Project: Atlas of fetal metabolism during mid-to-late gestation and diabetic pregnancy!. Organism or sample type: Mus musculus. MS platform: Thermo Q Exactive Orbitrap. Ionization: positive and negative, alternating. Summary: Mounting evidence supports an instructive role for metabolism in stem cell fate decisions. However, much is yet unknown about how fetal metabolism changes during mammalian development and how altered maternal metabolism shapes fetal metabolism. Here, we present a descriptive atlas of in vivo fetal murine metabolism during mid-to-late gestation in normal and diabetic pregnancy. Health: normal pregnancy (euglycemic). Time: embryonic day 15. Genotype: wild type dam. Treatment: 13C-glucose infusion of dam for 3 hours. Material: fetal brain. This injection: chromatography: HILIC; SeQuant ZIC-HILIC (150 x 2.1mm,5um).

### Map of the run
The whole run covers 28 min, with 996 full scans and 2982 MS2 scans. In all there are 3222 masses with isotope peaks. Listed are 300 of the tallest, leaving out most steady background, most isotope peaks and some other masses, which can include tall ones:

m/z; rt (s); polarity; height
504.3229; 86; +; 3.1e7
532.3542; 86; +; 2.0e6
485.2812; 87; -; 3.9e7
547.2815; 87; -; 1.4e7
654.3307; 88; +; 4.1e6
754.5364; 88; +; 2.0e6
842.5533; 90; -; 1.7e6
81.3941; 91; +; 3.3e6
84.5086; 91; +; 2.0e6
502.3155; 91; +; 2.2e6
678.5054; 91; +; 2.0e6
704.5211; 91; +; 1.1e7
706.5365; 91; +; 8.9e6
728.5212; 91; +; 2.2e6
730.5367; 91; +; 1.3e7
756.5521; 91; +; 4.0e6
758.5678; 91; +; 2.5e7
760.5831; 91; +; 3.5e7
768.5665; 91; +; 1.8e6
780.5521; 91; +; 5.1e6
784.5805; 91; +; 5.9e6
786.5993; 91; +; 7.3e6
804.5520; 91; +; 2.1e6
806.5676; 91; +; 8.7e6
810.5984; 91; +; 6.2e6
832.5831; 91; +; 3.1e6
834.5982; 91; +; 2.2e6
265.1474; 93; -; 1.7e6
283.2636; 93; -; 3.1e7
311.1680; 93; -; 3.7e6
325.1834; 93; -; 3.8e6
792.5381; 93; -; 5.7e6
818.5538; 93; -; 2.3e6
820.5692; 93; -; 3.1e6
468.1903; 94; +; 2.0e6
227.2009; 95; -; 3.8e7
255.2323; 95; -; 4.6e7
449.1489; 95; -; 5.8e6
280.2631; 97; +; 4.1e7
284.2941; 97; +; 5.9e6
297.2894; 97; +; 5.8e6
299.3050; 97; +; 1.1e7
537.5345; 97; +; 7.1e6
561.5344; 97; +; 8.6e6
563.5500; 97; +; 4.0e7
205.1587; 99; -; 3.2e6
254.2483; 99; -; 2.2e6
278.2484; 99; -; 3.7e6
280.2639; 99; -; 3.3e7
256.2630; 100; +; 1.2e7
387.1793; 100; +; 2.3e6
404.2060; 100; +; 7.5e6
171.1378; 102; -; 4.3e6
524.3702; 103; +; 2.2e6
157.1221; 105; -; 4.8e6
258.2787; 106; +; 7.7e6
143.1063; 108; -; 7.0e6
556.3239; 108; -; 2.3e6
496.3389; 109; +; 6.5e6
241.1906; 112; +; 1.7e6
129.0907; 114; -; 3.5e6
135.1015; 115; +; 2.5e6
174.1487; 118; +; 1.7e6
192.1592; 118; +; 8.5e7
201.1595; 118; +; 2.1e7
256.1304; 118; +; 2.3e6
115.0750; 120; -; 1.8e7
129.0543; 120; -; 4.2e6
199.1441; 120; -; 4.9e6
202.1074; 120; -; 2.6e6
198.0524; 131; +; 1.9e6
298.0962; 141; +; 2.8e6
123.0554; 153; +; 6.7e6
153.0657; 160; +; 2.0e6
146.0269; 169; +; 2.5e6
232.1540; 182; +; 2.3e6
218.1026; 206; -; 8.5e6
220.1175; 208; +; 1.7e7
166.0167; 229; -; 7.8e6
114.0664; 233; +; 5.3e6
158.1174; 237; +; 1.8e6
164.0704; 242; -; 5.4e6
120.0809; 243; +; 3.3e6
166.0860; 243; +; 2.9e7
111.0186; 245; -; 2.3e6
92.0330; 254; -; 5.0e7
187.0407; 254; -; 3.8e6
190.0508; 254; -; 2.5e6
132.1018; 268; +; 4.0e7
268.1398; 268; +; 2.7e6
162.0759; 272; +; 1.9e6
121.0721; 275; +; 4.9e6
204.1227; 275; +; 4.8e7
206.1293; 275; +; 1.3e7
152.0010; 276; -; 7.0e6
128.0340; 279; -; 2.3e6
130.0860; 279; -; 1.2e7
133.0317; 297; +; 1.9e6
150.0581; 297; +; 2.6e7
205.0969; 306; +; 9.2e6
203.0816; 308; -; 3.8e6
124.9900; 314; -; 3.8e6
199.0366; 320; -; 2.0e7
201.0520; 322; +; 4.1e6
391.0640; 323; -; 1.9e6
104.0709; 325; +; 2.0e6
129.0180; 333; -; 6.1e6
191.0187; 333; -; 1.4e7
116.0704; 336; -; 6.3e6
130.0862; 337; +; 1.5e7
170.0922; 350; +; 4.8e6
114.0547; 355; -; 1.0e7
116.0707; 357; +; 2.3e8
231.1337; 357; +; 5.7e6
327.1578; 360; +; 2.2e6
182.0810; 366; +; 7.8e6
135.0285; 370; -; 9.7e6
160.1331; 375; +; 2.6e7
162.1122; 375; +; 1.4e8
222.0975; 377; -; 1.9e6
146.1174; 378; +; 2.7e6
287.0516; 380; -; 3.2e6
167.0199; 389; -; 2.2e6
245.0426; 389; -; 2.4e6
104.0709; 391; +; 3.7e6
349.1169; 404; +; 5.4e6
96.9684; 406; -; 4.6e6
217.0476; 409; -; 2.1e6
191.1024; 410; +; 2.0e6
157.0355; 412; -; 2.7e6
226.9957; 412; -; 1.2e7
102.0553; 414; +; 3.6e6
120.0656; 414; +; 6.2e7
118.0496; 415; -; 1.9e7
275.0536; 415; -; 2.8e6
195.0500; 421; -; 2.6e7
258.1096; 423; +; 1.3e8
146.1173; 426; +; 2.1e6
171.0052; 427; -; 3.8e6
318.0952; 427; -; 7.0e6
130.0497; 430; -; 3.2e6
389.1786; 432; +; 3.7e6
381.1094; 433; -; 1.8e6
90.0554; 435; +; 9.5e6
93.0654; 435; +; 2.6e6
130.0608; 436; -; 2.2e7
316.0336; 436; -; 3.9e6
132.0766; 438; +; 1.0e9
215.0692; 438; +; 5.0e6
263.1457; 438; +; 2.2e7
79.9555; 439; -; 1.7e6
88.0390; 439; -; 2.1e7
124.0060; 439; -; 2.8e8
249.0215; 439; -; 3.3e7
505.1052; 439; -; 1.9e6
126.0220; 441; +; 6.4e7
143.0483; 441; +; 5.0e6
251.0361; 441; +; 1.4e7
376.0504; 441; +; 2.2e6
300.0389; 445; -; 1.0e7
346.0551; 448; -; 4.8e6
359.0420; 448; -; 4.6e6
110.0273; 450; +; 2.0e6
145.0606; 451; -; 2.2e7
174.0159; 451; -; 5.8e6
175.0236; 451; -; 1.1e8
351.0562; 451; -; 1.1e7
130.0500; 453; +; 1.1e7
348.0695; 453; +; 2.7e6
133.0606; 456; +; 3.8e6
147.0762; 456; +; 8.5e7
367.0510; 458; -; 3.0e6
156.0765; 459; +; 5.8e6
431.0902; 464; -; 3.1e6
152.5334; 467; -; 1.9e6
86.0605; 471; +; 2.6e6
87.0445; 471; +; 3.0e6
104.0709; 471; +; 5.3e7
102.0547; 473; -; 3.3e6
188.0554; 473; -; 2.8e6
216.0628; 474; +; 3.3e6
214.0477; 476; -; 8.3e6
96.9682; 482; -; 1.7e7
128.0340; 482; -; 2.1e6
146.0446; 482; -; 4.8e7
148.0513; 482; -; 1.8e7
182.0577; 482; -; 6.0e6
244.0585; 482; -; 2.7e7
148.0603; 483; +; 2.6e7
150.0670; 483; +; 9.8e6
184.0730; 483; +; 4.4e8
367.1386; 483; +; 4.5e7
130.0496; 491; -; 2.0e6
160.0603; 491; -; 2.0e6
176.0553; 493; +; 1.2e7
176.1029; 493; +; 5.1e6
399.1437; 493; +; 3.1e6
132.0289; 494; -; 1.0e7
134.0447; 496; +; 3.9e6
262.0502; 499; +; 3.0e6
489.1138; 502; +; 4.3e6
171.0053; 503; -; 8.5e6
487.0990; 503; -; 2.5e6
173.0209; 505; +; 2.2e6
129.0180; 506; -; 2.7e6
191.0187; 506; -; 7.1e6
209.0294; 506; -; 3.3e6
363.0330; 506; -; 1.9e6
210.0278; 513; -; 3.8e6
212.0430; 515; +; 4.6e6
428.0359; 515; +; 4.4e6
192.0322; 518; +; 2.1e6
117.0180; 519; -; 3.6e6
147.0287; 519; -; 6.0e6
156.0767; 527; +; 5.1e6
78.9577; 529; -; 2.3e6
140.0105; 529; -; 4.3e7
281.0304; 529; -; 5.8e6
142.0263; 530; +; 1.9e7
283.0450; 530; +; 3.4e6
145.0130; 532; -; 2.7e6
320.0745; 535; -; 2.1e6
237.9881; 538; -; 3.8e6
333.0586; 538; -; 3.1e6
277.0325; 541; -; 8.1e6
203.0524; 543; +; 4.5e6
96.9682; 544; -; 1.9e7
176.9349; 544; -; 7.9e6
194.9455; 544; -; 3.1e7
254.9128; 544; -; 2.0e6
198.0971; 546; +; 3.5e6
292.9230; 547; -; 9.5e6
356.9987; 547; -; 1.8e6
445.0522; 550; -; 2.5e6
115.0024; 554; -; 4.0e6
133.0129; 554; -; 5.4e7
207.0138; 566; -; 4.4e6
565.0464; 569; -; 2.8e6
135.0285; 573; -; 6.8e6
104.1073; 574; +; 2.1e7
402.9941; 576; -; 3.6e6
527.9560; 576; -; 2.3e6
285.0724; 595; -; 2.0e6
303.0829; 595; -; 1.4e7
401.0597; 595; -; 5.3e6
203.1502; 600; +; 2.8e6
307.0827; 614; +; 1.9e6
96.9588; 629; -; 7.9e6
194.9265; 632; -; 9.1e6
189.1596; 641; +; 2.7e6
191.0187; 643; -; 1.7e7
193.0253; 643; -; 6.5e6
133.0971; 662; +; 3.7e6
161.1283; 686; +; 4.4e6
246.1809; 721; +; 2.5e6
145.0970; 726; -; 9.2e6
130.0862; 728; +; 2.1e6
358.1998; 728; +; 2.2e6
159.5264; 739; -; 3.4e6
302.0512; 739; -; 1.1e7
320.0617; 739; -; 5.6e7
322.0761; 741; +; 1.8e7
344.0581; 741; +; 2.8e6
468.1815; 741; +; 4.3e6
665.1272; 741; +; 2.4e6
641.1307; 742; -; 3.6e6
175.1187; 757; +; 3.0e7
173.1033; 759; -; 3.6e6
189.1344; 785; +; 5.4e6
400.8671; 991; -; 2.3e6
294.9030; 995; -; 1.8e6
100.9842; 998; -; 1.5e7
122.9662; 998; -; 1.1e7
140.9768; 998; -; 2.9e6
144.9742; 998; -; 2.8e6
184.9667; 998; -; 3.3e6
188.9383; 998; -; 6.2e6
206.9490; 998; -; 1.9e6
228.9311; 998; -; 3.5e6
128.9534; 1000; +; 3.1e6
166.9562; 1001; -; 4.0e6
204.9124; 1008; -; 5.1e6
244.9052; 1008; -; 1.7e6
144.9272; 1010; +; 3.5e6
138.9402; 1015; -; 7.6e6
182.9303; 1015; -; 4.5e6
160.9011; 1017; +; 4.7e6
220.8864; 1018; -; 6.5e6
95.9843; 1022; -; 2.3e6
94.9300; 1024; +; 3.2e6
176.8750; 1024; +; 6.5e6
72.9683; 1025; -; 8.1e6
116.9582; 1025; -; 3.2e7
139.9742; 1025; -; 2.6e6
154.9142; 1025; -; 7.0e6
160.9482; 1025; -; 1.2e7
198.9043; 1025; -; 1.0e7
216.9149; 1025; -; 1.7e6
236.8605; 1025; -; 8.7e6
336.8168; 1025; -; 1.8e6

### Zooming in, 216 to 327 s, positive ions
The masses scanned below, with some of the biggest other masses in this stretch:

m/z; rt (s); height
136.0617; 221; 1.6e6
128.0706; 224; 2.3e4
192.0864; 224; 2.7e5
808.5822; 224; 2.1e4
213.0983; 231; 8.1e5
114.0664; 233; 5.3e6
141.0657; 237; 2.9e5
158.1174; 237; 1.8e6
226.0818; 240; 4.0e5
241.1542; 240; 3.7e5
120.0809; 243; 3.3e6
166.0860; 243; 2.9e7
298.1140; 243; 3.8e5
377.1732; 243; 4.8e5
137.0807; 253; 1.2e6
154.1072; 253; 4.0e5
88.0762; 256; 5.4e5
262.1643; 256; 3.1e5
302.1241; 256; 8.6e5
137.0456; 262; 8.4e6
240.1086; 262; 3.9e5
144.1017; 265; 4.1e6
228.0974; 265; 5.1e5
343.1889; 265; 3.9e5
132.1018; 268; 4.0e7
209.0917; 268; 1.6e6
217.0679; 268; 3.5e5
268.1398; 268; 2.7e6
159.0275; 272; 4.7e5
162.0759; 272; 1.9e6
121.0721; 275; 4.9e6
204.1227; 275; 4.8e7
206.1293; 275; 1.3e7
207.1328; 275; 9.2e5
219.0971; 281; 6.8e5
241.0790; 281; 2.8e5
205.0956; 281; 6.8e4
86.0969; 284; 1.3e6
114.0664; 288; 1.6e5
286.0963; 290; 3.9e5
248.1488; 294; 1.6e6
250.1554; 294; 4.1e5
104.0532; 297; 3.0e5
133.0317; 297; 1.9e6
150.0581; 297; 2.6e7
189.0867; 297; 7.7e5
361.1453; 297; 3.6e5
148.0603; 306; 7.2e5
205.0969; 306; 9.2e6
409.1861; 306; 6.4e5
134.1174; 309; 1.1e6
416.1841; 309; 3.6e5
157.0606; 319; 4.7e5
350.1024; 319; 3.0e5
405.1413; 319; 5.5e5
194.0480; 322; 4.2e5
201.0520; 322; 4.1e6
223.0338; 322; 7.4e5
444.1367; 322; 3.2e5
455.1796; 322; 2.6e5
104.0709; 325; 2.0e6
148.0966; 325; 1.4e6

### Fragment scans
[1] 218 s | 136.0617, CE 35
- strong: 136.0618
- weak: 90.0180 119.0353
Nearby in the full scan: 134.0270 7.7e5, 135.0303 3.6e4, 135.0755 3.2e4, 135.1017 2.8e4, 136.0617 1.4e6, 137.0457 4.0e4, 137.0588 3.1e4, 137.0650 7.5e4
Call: Composition C5H6N5+; not identified further.

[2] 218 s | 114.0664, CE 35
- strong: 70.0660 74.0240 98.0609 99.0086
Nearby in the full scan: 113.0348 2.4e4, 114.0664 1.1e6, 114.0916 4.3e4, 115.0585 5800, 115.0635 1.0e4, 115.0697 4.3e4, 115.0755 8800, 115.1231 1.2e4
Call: Tentative composition C4H8N3O+. This scan alone may not settle the call.

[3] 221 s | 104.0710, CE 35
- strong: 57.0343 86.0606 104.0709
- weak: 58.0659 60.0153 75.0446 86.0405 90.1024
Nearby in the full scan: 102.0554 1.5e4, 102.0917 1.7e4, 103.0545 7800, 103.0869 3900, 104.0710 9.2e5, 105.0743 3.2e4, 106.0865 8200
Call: Tentatively 3-aminoisobutanoic acid, CC(CN)C(=O)O or a related isomer (C4H9NO2, [M+H]+).
Ranked candidates for C4H9NO2 [M+H]+: 3-aminoisobutanoic acid, CC(CN)C(=O)O, p=0.40; other, p=0.60
Annotated peaks: 57.0343 = C3H5O+ (loss of CH5NO); 58.0659 = C3H8N+ (loss of CH2O2); 86.0606 = C4H8NO+ (loss of H2O); 104.0709 = C4H10NO2+ (precursor)

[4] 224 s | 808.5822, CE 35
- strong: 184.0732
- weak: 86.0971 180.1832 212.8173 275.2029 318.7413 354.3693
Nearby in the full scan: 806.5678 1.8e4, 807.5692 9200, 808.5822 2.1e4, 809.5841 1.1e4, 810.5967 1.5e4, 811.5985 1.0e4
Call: Ion C46H83NO8P+, likely [M+H]+ of C46H82NO8P; structure open. Likely class: Glycerophospholipids.
Annotated peaks: 86.0971 = C5H12N+; 184.0732 = C5H15NO4P+

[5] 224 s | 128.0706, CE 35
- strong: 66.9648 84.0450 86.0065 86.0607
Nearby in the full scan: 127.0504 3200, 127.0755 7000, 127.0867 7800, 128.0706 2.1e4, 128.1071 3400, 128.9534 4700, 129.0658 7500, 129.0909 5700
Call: Ion C6H10NO2+, likely [M+H]+ of C6H9NO2; structure open.
Annotated peaks: 84.0450 = C4H6NO+ (loss of C2H4O); 86.0607 = C4H8NO+ (loss of C2H2O)

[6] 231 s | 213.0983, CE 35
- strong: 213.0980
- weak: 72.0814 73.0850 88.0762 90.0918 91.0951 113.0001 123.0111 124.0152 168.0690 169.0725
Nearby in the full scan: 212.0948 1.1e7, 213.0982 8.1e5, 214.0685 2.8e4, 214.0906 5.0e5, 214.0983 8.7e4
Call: Composition C7H18NO4S+; not identified further. What was isolated is the M+1 isotope of that ion.

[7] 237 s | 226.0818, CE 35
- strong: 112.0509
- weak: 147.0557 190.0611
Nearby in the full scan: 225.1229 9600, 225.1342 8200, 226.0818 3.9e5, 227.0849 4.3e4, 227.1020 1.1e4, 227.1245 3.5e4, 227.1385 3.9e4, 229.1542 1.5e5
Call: [M+H]+ of C9H11N3O4; best candidate, uncertain: Ancitabine, N=c1ccn2c(n1)OC1C(O)C(CO)OC12.
Ranked candidates for C9H11N3O4 [M+H]+: Ancitabine, N=c1ccn2c(n1)OC1C(O)C(CO)OC12, p=0.60; 3'-deoxy-3',4'-didehydro-cytidine, Nc1ccn(C2OC(CO)=CC2O)c(=O)n1, p=0.08; N=c1ccn2c(n1)OCC1C(O)C(O)OC12, p=0.08; N=c1ccn2c(n1)OC1C(CO)C(O)OC12, p=0.07; other, p=0.17
Annotated peaks: 112.0509 = C4H6N3O+; 190.0611 = C9H8N3O2+ (loss of 2 H2O)

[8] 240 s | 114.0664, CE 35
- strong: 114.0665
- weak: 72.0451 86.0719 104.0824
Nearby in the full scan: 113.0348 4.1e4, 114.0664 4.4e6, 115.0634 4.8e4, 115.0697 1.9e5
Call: [M+H]+ of C4H7N3O, probably Creatinine, CN1CC(=O)NC1=N.
Ranked candidates: Creatinine, CN1CC(=O)NC1=N as [M+H]+, p=0.71; Creatine, CN(CC(=O)O)C(=N)N as [M+H-H2O]+, p=0.05; other, p=0.24
Annotated peaks: 72.0451 = C3H6NO+ (loss of CH2N2); 86.0719 = C3H8N3+ (loss of CO); 114.0665 = C4H8N3O+ (precursor)

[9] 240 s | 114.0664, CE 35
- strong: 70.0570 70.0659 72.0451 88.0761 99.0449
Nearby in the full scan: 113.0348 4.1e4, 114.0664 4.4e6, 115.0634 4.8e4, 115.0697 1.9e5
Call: Tentative composition C4H8N3O+. This scan alone may not settle the call.

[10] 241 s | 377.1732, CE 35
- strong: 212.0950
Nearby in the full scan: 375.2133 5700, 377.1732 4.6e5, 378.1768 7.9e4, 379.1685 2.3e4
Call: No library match. Ranked ion formulas (unconfirmed): C16H29N2O6S+ 0.27.

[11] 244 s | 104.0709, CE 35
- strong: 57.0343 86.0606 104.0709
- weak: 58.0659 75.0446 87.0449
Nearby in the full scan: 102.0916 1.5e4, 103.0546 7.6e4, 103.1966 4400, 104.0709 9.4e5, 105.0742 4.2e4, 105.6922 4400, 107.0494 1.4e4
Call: Tentatively 3-aminoisobutanoic acid, CC(CN)C(=O)O or a related isomer (C4H9NO2, [M+H]+).
Ranked candidates for C4H9NO2 [M+H]+: 3-aminoisobutanoic acid, CC(CN)C(=O)O, p=0.40; other, p=0.60
Annotated peaks: 57.0343 = C3H5O+ (loss of CH5NO); 58.0659 = C3H8N+ (loss of CH2O2); 75.0446 = C3H7O2+ (loss of CH3N); 86.0606 = C4H8NO+ (loss of H2O); 104.0709 = C4H10NO2+ (precursor)

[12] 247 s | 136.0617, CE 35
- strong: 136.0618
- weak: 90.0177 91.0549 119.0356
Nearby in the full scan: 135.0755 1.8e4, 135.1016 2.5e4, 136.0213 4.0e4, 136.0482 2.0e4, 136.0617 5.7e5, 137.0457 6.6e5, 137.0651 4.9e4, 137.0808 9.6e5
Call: Composition C5H6N5+; not identified further.

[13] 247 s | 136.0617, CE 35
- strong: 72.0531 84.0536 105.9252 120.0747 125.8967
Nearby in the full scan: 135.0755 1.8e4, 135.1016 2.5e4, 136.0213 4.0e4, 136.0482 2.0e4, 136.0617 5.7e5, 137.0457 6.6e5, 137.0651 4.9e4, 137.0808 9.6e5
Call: Tentative composition C5H6N5+. This scan alone may not settle the call. Some main peaks are unassigned, so the spectrum may be mixed.

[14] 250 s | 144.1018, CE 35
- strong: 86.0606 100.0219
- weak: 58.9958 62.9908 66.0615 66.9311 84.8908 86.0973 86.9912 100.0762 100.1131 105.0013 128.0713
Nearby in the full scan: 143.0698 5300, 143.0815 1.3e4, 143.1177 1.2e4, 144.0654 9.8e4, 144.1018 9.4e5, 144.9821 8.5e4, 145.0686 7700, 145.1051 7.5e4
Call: Composition C7H14NO2+; not identified further. This scan alone may not settle the call.
Annotated peaks: 86.0606 = C4H8NO+ (loss of C3H6O); 100.0762 = C5H10NO+ (loss of C2H4O); 100.1131 = C6H14N+ (loss of CO2); 128.0713 = C6H10NO2+ (loss of CH4)

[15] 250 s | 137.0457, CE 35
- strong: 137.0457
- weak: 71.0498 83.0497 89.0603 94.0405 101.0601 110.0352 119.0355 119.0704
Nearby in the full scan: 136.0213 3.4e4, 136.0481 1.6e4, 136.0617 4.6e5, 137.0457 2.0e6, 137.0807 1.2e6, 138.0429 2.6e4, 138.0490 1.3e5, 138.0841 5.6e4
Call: Composition C5H5N4O+; not identified further.

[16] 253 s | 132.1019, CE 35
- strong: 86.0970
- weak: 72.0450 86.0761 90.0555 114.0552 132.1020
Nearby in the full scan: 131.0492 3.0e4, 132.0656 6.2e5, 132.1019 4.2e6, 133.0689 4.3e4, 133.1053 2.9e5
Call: Ion C6H14NO2+, likely [M+H]+ of C6H13NO2; structure open. Likely class: Carboxylic acids and derivatives.
Ranked candidates for C6H13NO2 [M+H]+: Isoleucine, CCC(C)C(N)C(=O)O, p=0.24; Leucine, CC(C)CC(N)C(=O)O, p=0.06; 3-aminopentan-3-yl formate, CCC(N)(CC)OC=O, p=0.03; other, p=0.67
Annotated peaks: 86.0970 = C5H12N+ (loss of CH2O2); 90.0555 = C3H8NO2+ (loss of C3H6); 132.1020 = C6H14NO2+ (precursor)

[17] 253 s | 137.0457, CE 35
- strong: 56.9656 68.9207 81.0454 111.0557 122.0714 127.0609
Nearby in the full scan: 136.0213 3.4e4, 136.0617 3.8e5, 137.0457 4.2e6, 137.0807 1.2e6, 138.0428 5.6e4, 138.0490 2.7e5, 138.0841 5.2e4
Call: Tentative composition C5H5N4O+. This scan alone may not settle the call. Some main peaks are unassigned, so the spectrum may be mixed.

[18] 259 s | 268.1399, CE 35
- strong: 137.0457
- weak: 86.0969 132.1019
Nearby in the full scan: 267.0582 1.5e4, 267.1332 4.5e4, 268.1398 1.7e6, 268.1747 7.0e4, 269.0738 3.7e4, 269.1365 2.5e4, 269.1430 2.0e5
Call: Ion C11H18N5O3+, likely [M+H]+ of C11H17N5O3; structure open.
Annotated peaks: 86.0969 = C5H12N+; 132.1019 = C6H14NO2+; 137.0457 = C5H5N4O+

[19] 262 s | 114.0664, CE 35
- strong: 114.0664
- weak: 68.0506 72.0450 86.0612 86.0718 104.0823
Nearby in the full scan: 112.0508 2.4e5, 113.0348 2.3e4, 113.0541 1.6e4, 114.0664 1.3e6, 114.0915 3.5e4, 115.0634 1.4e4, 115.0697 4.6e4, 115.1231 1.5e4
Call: [M+H]+ of C4H7N3O; best candidate, uncertain: Creatinine, CN1CC(=O)NC1=N. Likely class: Carboxylic acids and derivatives.
Ranked candidates: Creatinine, CN1CC(=O)NC1=N as [M+H]+, p=0.59; Creatine, CN(CC(=O)O)C(=N)N as [M+H-H2O]+, p=0.05; other, p=0.36
Annotated peaks: 72.0450 = C3H6NO+ (loss of CH2N2); 86.0718 = C3H8N3+ (loss of CO); 114.0664 = C4H8N3O+ (precursor)

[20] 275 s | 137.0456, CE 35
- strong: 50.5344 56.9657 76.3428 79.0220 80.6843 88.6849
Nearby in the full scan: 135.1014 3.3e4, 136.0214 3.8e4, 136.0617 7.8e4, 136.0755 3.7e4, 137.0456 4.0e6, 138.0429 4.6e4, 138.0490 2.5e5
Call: Tentative composition C5H5N4O+. This scan alone may not settle the call. Some main peaks are unassigned, so the spectrum may be mixed.

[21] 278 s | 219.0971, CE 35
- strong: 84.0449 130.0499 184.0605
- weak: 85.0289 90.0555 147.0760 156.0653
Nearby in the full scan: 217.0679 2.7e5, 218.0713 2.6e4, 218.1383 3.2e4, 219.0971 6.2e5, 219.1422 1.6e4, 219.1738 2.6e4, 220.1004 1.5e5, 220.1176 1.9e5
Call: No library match. No confident formula. Losses from the precursor: H2O + NH3 to 184.0605. Low-mass fragments fit 130.0499 C5H8NO3+, 90.0555 C3H8NO2+, 84.0449 C4H6NO+. Commonly read as 84.0449 (glutamate or glutamine fragment), though other structures fit.

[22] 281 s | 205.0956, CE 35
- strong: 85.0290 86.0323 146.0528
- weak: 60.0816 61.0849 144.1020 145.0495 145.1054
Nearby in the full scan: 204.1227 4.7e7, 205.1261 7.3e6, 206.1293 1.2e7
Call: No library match. No confident formula. Low-mass fragments fit 85.0290 C4H5O2+, 60.0816 C3H10N+. Commonly read as 85.0290 (the acylcarnitine marker), though other structures fit. The spectrum may be mixed.

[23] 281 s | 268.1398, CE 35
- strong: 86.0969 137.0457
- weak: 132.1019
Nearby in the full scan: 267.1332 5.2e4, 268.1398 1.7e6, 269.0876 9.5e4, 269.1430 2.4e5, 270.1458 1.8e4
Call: Ion C11H18N5O3+, likely [M+H]+ of C11H17N5O3; structure open. This scan alone may not settle the call.
Annotated peaks: 86.0969 = C5H12N+; 132.1019 = C6H14NO2+; 137.0457 = C5H5N4O+

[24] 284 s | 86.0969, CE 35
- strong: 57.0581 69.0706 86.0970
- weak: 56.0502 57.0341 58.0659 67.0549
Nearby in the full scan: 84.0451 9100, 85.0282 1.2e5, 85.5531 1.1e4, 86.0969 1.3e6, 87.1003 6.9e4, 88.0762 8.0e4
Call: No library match. No confident formula. Losses from the precursor: NH3 to 69.0706. Low-mass fragments fit 69.0706 C5H9+, 58.0659 C3H8N+.

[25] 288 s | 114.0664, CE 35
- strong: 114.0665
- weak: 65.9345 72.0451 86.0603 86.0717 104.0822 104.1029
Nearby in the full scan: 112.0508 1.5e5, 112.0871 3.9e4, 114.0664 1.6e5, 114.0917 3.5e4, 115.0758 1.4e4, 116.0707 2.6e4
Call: Tentatively Creatinine, CN1CC(=O)NC1=N or a related isomer (C4H7N3O, [M+H]+).

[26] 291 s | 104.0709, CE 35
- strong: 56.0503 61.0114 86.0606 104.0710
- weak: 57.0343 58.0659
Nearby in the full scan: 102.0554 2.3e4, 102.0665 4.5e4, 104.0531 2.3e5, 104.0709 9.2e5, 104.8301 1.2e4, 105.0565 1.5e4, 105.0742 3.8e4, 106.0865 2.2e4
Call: Composition C4H10NO2+; not identified further.

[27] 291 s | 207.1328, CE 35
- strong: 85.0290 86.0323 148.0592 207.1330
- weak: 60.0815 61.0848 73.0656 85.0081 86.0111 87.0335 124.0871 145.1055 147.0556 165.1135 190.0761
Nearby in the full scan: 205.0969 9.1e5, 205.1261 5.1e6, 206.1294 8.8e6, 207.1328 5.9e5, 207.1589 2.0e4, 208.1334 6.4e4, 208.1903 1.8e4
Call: Tentative composition C8H19N2O4+. This ion alone may not settle the call.

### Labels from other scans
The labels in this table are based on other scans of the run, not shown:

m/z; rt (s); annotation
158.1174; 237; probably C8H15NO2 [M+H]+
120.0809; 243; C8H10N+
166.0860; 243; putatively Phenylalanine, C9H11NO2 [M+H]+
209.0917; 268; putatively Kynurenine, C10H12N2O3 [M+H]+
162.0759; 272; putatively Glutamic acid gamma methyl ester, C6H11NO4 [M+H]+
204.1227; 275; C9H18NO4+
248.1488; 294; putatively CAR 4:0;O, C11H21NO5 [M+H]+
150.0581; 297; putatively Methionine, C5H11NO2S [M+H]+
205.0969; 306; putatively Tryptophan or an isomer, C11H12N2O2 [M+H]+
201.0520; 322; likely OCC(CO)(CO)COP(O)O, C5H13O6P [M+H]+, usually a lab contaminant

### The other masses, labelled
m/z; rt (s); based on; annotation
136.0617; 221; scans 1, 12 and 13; probably C5H6N5+
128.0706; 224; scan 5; probably C6H9NO2 [M+H]+
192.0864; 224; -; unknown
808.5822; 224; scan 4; probably C46H82NO8P [M+H]+
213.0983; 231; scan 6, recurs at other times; perhaps an isotope peak of C7H18NO4S+ (perhaps background, or a peak's tail)
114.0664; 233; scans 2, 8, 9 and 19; likely Creatinine, C4H7N3O [M+H]+
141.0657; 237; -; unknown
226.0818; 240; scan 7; tentatively Ancitabine, C9H11N3O4 [M+H]+
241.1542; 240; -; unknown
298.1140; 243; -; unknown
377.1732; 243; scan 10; unknown
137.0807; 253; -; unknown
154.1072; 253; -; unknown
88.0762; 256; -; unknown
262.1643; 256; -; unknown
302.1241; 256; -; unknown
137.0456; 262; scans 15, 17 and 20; probably C5H5N4O+
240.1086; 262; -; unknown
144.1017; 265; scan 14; probably C7H14NO2+
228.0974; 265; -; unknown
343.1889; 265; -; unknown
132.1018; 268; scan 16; probably C6H13NO2 [M+H]+
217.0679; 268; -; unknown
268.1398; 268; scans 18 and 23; probably C11H17N5O3 [M+H]+
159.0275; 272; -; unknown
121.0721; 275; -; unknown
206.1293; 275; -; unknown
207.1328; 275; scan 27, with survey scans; probably an isotope peak of 206.1293, and not the ion that its scan alone suggests
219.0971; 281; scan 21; unknown
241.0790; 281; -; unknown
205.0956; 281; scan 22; unknown
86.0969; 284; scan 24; unknown
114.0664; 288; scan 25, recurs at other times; tentatively Creatinine or an isomer, C4H7N3O [M+H]+ (perhaps background, or a peak's tail)
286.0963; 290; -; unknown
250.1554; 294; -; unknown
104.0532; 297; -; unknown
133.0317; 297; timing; probably [M+H-NH3]+ of the molecule that gives 150.0581 (putatively Methionine)
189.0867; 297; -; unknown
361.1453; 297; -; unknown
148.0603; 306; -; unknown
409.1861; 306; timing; probably [2M+H]+ of the molecule that gives 205.0969 (putatively Tryptophan or an isomer)
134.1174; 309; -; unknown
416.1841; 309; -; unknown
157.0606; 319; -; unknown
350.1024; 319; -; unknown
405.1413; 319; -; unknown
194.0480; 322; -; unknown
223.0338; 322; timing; probably [M+Na]+ of the molecule that gives 201.0520 (likely OCC(CO)(CO)COP(O)O), usually a lab contaminant
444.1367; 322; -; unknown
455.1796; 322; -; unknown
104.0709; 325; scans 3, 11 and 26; tentatively 3-aminoisobutanoic acid or an isomer, C4H9NO2 [M+H]+
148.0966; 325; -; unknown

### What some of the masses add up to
- At 297 s, 2 masses probably come from one molecule, putatively Methionine (C5H11NO2S): 150.0581 [M+H]+ and 133.0317 [M+H-NH3]+.
- At 306 s, 2 masses probably come from one molecule, putatively Tryptophan or an isomer (C11H12N2O2): 205.0969 [M+H]+ and 409.1861 [2M+H]+.
- At 322 s, 2 masses probably come from one molecule, likely OCC(CO)(CO)COP(O)O (C5H13O6P), usually a lab contaminant: 201.0520 [M+H]+ and 223.0338 [M+Na]+.